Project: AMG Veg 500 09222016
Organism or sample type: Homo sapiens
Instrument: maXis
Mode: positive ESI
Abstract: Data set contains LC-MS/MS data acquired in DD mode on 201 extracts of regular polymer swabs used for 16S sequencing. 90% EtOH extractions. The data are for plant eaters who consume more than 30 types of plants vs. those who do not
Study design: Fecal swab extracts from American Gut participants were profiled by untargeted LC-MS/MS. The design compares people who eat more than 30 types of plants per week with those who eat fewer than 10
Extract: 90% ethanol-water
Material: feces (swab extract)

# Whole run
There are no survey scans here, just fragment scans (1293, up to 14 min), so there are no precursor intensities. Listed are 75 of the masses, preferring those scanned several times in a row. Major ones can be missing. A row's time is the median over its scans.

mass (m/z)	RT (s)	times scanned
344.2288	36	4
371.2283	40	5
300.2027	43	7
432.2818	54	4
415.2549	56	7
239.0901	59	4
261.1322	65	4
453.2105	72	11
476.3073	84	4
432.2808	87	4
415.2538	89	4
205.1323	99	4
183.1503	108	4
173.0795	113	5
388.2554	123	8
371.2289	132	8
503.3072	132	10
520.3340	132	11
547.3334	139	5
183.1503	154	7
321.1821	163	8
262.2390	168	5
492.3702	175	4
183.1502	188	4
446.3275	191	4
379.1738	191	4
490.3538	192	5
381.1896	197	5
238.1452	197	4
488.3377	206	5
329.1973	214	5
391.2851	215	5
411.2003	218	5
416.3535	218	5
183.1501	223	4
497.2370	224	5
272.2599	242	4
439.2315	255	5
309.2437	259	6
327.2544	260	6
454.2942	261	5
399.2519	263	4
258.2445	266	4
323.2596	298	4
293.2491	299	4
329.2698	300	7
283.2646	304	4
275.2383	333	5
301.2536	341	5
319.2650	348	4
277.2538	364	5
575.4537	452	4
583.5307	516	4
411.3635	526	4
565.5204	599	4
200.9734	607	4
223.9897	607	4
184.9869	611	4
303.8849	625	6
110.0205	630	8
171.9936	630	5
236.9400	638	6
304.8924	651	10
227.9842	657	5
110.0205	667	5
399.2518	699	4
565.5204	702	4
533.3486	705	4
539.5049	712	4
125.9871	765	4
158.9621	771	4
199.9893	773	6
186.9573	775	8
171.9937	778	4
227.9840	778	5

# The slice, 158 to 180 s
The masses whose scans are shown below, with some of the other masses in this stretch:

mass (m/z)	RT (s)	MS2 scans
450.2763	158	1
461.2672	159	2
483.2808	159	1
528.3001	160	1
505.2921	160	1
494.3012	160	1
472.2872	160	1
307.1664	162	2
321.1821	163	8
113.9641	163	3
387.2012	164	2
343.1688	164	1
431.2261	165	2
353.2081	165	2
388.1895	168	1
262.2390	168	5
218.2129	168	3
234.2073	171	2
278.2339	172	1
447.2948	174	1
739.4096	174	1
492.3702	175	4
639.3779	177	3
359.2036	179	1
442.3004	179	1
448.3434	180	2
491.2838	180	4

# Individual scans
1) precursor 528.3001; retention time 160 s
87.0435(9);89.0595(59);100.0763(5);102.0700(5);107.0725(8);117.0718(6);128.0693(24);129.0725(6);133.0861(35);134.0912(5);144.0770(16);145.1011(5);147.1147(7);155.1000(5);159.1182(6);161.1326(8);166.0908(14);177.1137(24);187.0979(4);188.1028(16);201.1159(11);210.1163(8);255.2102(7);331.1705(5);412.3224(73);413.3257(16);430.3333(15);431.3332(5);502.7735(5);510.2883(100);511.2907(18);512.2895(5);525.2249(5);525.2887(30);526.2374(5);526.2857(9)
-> Losses from the precursor: H2O to 510.2883. Small ions: 161.1326 C12H17+, 145.1011 C11H13+, 144.0770 C5H10N3O2+, 133.0861 C6H13O3+, 89.0595 C4H9O2+.

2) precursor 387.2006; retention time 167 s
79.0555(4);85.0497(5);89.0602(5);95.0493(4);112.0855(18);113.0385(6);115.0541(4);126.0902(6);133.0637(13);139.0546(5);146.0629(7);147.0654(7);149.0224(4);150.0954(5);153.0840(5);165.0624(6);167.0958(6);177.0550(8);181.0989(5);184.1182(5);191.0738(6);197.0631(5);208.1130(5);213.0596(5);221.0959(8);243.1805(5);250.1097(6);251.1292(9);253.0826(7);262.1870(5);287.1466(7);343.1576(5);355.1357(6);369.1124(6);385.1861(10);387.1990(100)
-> Ion formula probably C17H32NaO8+. This ion alone may not settle the call.

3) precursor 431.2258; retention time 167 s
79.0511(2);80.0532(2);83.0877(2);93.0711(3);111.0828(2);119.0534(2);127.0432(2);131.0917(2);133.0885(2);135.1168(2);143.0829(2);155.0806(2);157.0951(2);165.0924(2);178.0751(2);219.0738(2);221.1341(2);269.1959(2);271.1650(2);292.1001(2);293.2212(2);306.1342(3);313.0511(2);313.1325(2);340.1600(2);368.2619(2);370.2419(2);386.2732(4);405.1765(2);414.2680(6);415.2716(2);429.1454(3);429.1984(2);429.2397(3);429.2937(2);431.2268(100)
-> Ion formula probably C19H36NaO9+. This ion alone may not settle the call.

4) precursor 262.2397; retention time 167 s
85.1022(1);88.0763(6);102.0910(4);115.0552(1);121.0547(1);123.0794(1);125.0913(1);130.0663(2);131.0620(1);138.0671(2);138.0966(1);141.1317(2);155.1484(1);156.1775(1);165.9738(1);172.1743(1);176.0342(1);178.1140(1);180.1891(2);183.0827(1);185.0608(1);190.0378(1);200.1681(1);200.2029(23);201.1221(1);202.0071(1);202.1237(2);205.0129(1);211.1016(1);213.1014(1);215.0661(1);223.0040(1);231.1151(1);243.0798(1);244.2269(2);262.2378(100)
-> Ion formula probably C14H32NO3+. This scan alone may not settle the call.

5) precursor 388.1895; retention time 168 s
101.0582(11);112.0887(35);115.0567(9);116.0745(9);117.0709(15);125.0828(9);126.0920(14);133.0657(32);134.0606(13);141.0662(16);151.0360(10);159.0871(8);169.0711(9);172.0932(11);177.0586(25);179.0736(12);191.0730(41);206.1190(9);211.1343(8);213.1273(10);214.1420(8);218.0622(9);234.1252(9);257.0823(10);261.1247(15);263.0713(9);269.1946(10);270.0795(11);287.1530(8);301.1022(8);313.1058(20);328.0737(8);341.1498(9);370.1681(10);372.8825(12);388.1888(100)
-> Small ions: 141.0662 C6H9N2O2+, 126.0920 C7H12NO+.

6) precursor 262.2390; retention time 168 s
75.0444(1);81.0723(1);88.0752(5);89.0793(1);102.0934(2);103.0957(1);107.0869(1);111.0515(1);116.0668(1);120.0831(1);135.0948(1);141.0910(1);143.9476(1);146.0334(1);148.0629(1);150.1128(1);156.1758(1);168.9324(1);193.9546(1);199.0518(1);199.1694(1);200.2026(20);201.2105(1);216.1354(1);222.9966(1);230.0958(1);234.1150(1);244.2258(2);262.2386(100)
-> Composition C14H32NO3+; not identified further. This scan alone may not settle the call.

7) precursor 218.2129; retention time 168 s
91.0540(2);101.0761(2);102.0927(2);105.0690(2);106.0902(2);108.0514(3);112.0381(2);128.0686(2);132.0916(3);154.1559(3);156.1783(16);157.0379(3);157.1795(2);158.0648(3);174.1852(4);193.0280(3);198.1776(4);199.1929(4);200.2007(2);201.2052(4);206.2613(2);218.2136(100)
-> Small ions: 174.1852 C10H24NO+.

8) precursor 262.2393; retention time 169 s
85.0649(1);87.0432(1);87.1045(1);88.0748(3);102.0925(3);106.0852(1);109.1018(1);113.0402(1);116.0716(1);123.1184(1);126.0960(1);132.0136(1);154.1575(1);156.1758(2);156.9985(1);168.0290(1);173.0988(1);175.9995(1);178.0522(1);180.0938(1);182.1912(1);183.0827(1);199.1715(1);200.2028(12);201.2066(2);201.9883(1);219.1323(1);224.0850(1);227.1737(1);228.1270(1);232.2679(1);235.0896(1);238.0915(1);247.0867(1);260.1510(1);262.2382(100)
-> Ion formula probably C14H32NO3+. This scan alone may not settle the call.

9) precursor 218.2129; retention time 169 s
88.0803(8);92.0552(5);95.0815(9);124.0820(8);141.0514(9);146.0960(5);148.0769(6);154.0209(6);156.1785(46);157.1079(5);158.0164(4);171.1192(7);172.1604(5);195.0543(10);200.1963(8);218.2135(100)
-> Ion formula probably C12H28NO2+. This scan alone may not settle the call.

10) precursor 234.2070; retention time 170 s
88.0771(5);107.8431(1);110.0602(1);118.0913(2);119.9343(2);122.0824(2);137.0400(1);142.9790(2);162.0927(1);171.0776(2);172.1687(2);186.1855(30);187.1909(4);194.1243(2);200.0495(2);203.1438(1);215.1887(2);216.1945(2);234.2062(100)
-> Ion formula probably C12H28NO3+. The call may need more than this one scan. Estimated probability 0.84.
Structure candidates for C12H27NO3 [M+H]+, most likely first:
  N,N-bis(2-hydroxyethyl)octan-1-amine oxide, CCCCCCCC[N+]([O-])(CCO)CCO (38%)
  CCCCC(CC)C[N+]([O-])(CCO)CCO (in silico) (3%)
  something else (59%)
Fragment ions:
  234.2062: precursor
  186.1855: C11H24NO+
  122.0824: C4H12NO3+

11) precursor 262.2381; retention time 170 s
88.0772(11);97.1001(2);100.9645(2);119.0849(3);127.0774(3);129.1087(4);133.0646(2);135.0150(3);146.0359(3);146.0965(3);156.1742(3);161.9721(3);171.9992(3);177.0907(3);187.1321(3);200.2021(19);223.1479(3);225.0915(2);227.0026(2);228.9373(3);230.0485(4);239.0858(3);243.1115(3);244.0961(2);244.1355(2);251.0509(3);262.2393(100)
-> Ion formula probably C14H32NO3+.

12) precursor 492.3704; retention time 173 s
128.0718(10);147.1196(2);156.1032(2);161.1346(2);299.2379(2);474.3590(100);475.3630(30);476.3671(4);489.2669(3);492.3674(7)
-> Ion formula probably C29H50NO5+. This scan alone may not settle the call. Estimated probability 0.80.
Fragment ions:
  492.3674: precursor
  474.3590: C29H48NO4+
  128.0718: C6H10NO2+

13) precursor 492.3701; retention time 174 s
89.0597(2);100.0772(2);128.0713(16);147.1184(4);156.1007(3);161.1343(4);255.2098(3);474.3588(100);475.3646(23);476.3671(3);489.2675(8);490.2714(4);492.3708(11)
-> C29H50NO5+; most likely C29H49NO5 as [M+H]+. No structure assigned. Estimated probability 0.89. Class: Steroids and steroid derivatives.
Fragment ions:
  492.3708: precursor
  474.3588: C29H48NO4+
  128.0713: C6H10NO2+

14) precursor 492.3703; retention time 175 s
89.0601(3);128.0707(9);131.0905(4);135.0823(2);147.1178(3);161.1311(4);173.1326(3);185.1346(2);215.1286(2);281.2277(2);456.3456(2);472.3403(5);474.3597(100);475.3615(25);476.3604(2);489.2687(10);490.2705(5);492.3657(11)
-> C29H50NO5+; most likely C29H49NO5 as [M+H]+. No structure assigned. Estimated probability 0.87. Class: Steroids and steroid derivatives.
Fragment ions:
  492.3657: precursor
  474.3597: C29H48NO4+
  128.0707: C6H10NO2+

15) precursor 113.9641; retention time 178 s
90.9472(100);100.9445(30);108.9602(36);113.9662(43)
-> Likely iron adduct ion: FeC2H4NO+. Estimated probability 0.96.

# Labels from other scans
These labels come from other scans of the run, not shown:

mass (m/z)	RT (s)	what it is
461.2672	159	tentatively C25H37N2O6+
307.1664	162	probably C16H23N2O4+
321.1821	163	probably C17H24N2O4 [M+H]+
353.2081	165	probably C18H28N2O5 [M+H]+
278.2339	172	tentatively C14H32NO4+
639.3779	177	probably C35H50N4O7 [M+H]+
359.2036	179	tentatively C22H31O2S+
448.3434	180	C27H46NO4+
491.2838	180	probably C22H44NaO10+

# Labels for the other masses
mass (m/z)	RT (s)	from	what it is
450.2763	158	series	likely a PEG-type polymer or detergent, one of a series with steps of C2H4O
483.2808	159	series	likely a PEG-type polymer or detergent, one of a series with steps of C2H4O
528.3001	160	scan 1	unknown
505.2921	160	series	likely a PEG-type polymer or detergent, one of a series with steps of C2H4O
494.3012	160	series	likely a PEG-type polymer or detergent, one of a series with steps of C2H4O
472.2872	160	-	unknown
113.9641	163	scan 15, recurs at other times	probably an iron adduct ion (perhaps background, or a peak's tail)
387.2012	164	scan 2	tentatively C17H32NaO8+
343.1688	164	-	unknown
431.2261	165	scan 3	tentatively C19H36NaO9+
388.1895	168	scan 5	unknown
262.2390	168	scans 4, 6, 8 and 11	tentatively C14H32NO3+
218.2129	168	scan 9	tentatively C12H28NO2+
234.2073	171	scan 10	tentatively C12H28NO3+
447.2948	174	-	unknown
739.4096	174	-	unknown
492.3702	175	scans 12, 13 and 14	probably C29H49NO5 [M+H]+
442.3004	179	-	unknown